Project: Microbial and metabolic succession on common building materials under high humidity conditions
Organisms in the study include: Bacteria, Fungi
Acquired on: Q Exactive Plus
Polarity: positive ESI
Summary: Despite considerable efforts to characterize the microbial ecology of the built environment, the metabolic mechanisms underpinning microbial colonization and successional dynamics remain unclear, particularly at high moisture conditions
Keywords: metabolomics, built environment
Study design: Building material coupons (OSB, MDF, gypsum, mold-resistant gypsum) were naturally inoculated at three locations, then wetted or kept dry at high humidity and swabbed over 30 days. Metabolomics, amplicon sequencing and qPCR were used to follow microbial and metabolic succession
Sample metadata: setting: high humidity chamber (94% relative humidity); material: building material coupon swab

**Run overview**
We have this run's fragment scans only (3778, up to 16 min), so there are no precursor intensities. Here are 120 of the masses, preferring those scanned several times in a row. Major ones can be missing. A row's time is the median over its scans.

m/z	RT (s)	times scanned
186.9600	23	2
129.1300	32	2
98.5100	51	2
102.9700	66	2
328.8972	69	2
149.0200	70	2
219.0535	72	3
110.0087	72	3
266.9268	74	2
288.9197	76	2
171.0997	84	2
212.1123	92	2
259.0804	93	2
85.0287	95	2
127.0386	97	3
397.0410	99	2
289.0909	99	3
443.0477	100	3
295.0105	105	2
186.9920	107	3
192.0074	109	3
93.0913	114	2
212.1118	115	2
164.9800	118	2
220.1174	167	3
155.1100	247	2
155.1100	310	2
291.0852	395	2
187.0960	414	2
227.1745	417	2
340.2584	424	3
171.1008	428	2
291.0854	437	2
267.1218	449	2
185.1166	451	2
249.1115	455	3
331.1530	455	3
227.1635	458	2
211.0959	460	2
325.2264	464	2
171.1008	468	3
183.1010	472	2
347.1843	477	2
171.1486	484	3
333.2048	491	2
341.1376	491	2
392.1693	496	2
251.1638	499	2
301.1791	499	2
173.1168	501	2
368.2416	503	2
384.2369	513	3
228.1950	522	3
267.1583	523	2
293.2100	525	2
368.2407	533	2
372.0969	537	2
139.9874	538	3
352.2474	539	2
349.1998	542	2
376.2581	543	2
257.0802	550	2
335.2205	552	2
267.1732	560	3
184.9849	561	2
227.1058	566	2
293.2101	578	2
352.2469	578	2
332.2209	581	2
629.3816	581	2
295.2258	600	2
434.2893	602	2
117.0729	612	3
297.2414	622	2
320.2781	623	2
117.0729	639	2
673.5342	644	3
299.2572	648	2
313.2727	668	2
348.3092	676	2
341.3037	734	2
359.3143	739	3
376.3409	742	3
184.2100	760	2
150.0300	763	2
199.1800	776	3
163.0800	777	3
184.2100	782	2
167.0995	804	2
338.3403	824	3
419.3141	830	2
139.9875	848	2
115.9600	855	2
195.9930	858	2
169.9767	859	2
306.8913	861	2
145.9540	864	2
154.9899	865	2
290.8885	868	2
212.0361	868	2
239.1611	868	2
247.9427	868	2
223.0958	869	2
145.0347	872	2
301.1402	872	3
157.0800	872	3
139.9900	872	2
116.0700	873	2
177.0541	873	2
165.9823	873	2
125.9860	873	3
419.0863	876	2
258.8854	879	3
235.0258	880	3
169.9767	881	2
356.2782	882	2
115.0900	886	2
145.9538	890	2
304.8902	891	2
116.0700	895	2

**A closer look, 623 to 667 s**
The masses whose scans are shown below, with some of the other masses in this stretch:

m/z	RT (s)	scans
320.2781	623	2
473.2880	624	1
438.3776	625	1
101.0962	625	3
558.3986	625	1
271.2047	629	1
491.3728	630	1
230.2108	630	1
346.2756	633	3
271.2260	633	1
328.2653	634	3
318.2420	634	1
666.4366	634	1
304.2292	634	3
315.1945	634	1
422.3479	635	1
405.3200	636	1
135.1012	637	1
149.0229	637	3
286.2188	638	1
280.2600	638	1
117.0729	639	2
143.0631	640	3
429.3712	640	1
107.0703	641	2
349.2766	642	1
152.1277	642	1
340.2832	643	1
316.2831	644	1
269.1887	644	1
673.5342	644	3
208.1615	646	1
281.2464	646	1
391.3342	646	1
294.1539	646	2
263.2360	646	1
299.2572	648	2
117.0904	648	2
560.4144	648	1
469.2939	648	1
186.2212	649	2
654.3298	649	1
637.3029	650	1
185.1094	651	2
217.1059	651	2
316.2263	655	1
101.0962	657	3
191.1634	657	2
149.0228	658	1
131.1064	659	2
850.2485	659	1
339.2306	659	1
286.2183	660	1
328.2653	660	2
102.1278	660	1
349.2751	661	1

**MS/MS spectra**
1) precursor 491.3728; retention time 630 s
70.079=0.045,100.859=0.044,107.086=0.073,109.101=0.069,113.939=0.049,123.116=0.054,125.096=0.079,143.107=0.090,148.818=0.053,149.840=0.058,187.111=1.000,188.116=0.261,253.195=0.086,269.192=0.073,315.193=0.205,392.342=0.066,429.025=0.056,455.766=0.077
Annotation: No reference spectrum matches. Tentative formulas, best first: C30H51O5+, score 0.41. By mass alone: 143.107 C8H15O2+, 125.096 C8H13O+, 123.116 C9H15+, 109.101 C8H13+, 107.086 C8H11+.

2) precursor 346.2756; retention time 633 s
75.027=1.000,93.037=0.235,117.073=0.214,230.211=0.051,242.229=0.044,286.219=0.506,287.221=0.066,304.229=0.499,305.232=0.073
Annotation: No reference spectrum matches. Tentative formulas, best first: C19H40NO2S+, score 0.10. Neutral losses: C3H6 to 304.229.

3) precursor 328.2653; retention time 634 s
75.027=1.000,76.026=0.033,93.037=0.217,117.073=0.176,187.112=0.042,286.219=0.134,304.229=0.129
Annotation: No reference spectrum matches. Tentative formulas, best first: C19H38NOS+, score 0.40. Neutral losses: C3H6 to 286.219.

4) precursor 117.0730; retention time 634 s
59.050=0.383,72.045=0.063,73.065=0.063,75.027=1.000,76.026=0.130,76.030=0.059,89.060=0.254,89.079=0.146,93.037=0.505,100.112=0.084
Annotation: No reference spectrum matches. No confident formula. Neutral losses: CO to 89.079, C3H6 to 75.027.

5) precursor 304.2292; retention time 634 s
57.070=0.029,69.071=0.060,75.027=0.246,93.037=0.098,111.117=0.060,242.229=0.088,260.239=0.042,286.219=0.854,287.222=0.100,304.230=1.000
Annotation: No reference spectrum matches. Tentative formulas, best first: C16H34NO2S+, score 0.55. The first would be C16H33NO2S as [M+H]+. Under C16H34NO2S+: assigned product ions: 286.219 C16H32NOS+, 111.117 C8H15+, 93.037 C3H9OS+, 75.027 C3H7S+, 69.071 C5H9+. Neutral losses: H2O to 286.219.

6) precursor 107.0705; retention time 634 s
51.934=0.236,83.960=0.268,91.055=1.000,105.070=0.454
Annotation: Tentative composition C4H11O3+. A better scan would help confirm this. Some main peaks are unassigned, so the spectrum may be mixed.

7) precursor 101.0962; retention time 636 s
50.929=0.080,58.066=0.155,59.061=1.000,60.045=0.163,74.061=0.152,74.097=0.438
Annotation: Tentative composition C6H13O+. A better scan would help confirm this. Some main peaks are unassigned, so the spectrum may be mixed.

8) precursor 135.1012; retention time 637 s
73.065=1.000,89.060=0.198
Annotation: Likely 2-(2-Ethoxyethoxy)ethanol, CCOCCOCCO (C6H14O3, [M+H]+). Estimated probability 0.80. Class: Organooxygen compounds.
Ranked candidates for C6H14O3 [M+H]+: 2-(2-Ethoxyethoxy)ethanol, CCOCCOCCO, p=0.80; other, p=0.20
Peak formulas, by exact mass: 73.065: C4H9O+ (*CCOCC); 89.060: C4H9O2+ (loss of C2H6O)

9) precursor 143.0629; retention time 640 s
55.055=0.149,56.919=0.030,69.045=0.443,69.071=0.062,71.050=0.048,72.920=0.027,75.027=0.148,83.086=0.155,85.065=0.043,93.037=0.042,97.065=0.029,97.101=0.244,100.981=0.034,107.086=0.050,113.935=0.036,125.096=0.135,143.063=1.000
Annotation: C6H11N2S+; most likely C6H10N2S as [M+H]+. No structure assigned. A better scan would help confirm this. Estimated probability 0.83.
Ranked candidates for C6H10N2S [M+H]+: 3-imidazol-1-ylpropane-1-thiol, SCCCn1ccnc1, p=0.34; other, p=0.66
Peak formulas, by exact mass: 55.055: C4H7+ (loss of C2H4N2S); 69.045: C3H5N2+ (loss of C3H6S); 69.071: C5H9+ (loss of CH2N2S); 75.027: C3H7S+ (loss of C3H4N2); 83.086: C6H11+ (loss of N2S); 143.063: C6H11N2S+ (precursor)

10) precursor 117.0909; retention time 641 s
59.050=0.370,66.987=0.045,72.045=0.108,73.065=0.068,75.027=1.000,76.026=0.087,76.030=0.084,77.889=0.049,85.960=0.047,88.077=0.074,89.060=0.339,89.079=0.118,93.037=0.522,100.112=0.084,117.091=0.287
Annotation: The ion is C6H13O2+. A better scan would help confirm this. Some main peaks are unassigned, so the spectrum may be mixed.

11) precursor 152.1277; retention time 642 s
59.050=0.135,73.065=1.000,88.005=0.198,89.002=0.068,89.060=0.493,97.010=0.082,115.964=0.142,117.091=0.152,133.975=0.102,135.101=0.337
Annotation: Tentatively 2-(2-Ethoxyethoxy)ethanol, CCOCCOCCO (C6H14O3, [M+NH4]+). Estimated probability 0.65. Class: Organooxygen compounds.
Ranked candidates for C6H14O3 [M+NH4]+: 2-(2-Ethoxyethoxy)ethanol, CCOCCOCCO, p=0.65; other, p=0.35
Peak formulas, by exact mass: 59.050: C3H7O+; 73.065: C4H9O+; 89.060: C4H9O2+; 117.091: C6H13O2+ (loss of H2O + NH3); 135.101: C6H15O3+ (loss of NH3)

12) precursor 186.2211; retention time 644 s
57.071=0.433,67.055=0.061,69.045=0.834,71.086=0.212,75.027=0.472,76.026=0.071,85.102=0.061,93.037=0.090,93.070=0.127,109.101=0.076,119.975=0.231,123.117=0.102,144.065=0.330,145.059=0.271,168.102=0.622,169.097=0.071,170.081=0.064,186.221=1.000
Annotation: Tentative composition C12H28N+. A better scan would help confirm this. Some main peaks are unassigned, so the spectrum may be mixed.

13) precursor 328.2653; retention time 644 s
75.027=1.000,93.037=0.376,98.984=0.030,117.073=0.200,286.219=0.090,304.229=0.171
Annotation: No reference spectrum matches. Tentative formulas, best first: C19H38NOS+, score 0.38.

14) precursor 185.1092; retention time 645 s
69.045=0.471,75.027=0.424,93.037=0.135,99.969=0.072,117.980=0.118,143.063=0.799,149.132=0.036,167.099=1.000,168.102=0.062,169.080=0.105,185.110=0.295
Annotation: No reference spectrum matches. No confident formula. Neutral losses: H2O to 167.099, C3H6 to 143.063.

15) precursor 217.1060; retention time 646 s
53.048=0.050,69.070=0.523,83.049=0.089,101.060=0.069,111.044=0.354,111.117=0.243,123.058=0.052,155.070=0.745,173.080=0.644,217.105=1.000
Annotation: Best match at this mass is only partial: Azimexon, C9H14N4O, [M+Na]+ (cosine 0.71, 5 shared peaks). Tentative formulas, best first: C10H17O5+, score 0.88. The first would be C10H16O5 as [M+H]+. Under C10H17O5+: fragments: 173.080 C8H13O4+, 155.070 C8H11O3+, 111.117 C8H15+, 111.044 C6H7O2+, 101.060 C5H9O2+, 83.049 C5H7O+, 69.070 C5H9+.

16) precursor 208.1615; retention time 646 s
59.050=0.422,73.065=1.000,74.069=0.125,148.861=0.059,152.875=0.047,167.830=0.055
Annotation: C10H23O4+; most likely C10H22O4 as [M+H]+. No structure assigned. What was isolated is the M+1 isotope of that ion. Estimated probability 0.76.

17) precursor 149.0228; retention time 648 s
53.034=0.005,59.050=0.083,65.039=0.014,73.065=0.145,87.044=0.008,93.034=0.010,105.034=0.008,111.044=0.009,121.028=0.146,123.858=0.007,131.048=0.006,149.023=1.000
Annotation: The ion is C8H5O3+. May be an in-source fragment.

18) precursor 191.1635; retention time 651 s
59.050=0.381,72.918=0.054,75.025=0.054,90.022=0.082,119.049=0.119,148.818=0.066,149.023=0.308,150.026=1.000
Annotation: Tentative composition C10H23O3+. Some main peaks are unassigned, so the spectrum may be mixed.

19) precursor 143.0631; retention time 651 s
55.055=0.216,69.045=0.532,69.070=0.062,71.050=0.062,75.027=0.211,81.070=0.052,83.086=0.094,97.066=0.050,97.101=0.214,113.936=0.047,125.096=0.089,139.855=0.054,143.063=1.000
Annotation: Tentative composition C6H11N2S+. This spectrum alone may not be enough to confirm it. Estimated probability 0.74.
Ranked candidates for C6H10N2S [M+H]+: 3-imidazol-1-ylpropane-1-thiol, SCCCn1ccnc1, p=0.26; other, p=0.74
Peak formulas, by exact mass: 55.055: C4H7+ (loss of C2H4N2S); 69.045: C3H5N2+ (loss of C3H6S); 69.070: C5H9+ (loss of CH2N2S); 75.027: C3H7S+ (loss of C3H4N2); 81.070: C6H9+ (loss of H2N2S); 83.086: C6H11+ (loss of N2S); 143.063: C6H11N2S+ (precursor)

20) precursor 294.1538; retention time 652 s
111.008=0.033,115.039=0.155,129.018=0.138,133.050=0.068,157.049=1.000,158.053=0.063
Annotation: Likely Triethyl citrate, CCOC(=O)CC(O)(CC(=O)OCC)C(=O)OCC (C12H20O7, [M+NH4]+). Estimated probability 0.87. Class: Carboxylic acids and derivatives.
Ranked candidates for C12H20O7 [M+NH4]+: Triethyl citrate, CCOC(=O)CC(O)(CC(=O)OCC)C(=O)OCC, p=0.87; other, p=0.13
Peak formulas, by exact mass: 115.039: C5H7O3+ (loss of C7H17NO4); 129.018: C5H5O4+; 133.050: C5H9O4+ (loss of C7H15NO3); 157.049: C7H9O4+

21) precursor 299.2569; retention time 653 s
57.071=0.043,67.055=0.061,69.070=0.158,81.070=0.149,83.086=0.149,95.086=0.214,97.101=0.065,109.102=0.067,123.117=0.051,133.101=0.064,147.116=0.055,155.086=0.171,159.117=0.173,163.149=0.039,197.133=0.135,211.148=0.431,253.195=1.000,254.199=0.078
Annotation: Tentative composition C18H35O3+. Some main peaks are unassigned, so the spectrum may be mixed.

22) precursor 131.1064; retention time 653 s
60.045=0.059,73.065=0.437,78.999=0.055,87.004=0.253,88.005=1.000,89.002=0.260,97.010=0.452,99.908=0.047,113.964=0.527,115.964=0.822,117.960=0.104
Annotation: C7H15O2+; most likely C7H14O2 as [M+H]+. No structure assigned. Some main peaks are unassigned, so the spectrum may be mixed.

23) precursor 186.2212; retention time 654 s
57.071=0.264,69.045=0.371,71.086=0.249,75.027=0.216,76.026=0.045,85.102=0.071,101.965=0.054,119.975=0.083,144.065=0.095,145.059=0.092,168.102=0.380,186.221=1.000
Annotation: The ion is C12H28N+.

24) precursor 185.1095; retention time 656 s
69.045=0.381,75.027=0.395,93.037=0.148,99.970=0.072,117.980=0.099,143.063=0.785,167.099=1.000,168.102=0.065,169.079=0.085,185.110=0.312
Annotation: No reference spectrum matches. No confident formula. Neutral losses: H2O to 167.099, C3H6 to 143.063. By mass alone: 69.045 C3H5N2+.

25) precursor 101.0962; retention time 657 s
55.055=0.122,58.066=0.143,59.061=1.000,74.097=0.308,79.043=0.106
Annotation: Tentative composition C6H13O+. A better scan would help confirm this. Some main peaks are unassigned, so the spectrum may be mixed.

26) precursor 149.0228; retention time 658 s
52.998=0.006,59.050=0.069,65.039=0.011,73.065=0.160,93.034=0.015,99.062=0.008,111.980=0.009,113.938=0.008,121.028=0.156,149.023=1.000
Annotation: The ion is C8H5O3+.

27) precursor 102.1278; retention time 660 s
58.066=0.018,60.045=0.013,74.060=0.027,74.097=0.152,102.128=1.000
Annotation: Likely Triethylamine, CCN(CC)CC (C6H15N, [M+H]+). Estimated probability 0.81.
Ranked candidates for C6H15N [M+H]+: Triethylamine, CCN(CC)CC, p=0.81; other, p=0.19
Peak formulas, by exact mass: 58.066: C3H8N+ (loss of C3H8); 74.097: C4H12N+ (loss of C2H4); 102.128: C6H16N+ (precursor)

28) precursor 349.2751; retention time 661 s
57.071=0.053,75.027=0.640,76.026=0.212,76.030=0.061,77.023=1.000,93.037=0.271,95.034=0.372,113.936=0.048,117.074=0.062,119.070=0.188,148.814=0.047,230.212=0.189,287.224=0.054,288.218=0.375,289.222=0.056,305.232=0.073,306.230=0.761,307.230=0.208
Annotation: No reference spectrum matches. No confident formula. By mass alone: 119.070 C5H11O3+, 77.023 C2H5O3+, 57.071 C4H9+.

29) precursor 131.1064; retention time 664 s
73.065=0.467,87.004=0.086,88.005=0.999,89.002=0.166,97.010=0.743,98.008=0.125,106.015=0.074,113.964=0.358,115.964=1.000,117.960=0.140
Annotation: C7H15O2+; most likely C7H14O2 as [M+H]+. No structure assigned. Some main peaks are unassigned, so the spectrum may be mixed.

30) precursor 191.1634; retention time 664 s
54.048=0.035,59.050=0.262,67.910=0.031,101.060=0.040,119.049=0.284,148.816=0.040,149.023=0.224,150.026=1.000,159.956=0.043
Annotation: Tentative composition C10H23O3+. Some main peaks are unassigned, so the spectrum may be mixed.

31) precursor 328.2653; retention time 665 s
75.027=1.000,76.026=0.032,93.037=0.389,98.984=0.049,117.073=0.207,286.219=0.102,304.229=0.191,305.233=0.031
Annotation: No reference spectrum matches. Tentative formulas, best first: C19H38NOS+, score 0.43. Neutral losses: C3H6 to 286.219.

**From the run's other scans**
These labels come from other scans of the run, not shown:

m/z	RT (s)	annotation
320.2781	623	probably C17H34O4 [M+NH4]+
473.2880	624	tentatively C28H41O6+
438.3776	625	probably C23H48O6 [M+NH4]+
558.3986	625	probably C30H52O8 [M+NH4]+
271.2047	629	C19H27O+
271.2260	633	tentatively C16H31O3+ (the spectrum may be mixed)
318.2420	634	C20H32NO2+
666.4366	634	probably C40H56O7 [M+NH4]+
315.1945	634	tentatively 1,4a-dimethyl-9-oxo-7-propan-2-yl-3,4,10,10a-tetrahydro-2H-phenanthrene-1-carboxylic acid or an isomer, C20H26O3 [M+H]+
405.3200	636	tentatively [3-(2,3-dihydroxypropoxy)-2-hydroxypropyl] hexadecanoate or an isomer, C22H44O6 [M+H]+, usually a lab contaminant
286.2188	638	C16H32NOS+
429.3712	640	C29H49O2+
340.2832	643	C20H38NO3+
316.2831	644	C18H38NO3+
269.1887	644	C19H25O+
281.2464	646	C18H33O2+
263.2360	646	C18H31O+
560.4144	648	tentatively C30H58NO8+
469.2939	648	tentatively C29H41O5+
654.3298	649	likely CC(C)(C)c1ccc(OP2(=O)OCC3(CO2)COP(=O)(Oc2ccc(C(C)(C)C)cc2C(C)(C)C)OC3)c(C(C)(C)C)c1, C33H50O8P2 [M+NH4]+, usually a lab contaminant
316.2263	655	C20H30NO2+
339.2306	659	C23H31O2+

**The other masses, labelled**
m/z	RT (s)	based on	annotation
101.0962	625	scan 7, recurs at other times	tentatively C6H13O+ (the spectrum may be mixed) (perhaps background, or a peak's tail)
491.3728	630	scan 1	unknown
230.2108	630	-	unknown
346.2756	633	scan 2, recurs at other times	unknown (perhaps background, or a peak's tail)
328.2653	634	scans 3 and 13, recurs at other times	unknown (perhaps background, or a peak's tail)
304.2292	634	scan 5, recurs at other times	unknown (perhaps background, or a peak's tail)
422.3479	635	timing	probably [M+NH4]+ of the molecule that gives 405.3200 (C22H44O6), usually a lab contaminant
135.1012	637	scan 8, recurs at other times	likely 2-(2-Ethoxyethoxy)ethanol, C6H14O3 [M+H]+, usually a lab contaminant (perhaps background, or a peak's tail)
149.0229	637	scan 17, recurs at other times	probably C8H5O3+ (perhaps background, or a peak's tail)
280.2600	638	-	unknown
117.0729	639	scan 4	unknown
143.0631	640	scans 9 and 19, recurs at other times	probably C6H10N2S [M+H]+ (perhaps background, or a peak's tail)
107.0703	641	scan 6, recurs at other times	tentatively C4H11O3+ (the spectrum may be mixed) (perhaps background, or a peak's tail)
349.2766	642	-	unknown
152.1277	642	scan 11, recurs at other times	tentatively 2-(2-Ethoxyethoxy)ethanol, C6H14O3 [M+NH4]+, usually a lab contaminant (perhaps background, or a peak's tail)
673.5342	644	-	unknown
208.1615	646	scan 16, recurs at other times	perhaps an isotope peak of C10H23O4+ (perhaps background, or a peak's tail)
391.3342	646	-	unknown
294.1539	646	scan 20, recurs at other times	likely Triethyl citrate, C12H20O7 [M+NH4]+, usually a lab contaminant (perhaps background, or a peak's tail)
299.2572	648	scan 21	tentatively C18H35O3+ (the spectrum may be mixed)
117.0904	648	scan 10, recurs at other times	probably C6H13O2+ (the spectrum may be mixed) (perhaps background, or a peak's tail)
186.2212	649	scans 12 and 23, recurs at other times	tentatively C12H28N+ (the spectrum may be mixed) (perhaps background, or a peak's tail)
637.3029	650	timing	probably [M+H]+ of the molecule that gives 654.3298 (C33H50O8P2), usually a lab contaminant
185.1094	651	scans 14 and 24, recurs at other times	unknown (perhaps background, or a peak's tail)
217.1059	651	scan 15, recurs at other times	unknown (perhaps background, or a peak's tail)
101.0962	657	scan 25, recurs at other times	tentatively C6H13O+ (the spectrum may be mixed) (perhaps background, or a peak's tail)
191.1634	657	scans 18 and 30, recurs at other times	tentatively C10H23O3+ (the spectrum may be mixed) (perhaps background, or a peak's tail)
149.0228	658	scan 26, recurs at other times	probably C8H5O3+ (perhaps background, or a peak's tail)
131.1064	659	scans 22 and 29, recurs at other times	probably C7H14O2 [M+H]+ (the spectrum may be mixed) (perhaps background, or a peak's tail)
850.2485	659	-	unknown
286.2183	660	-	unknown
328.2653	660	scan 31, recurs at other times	unknown (perhaps background, or a peak's tail)
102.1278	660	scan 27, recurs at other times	likely Triethylamine, C6H15N [M+H]+, usually a lab contaminant (perhaps background, or a peak's tail)
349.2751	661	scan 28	unknown

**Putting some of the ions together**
- At 636 s, 2 masses probably come from one molecule, tentatively [3-(2,3-dihydroxypropoxy)-2-hydroxypropyl] hexadecanoate or an isomer (C22H44O6), usually a lab contaminant: 405.3200 [M+H]+ and 422.3479 [M+NH4]+.
- At 649 s, 2 masses probably come from one molecule, likely CC(C)(C)c1ccc(OP2(=O)OCC3(CO2)COP(=O)(Oc2ccc(C(C)(C)C)cc2C(C)(C)C)OC3)c(C(C)(C)C)c1 (C33H50O8P2), usually a lab contaminant: 654.3298 [M+NH4]+ and 637.3029 [M+H]+.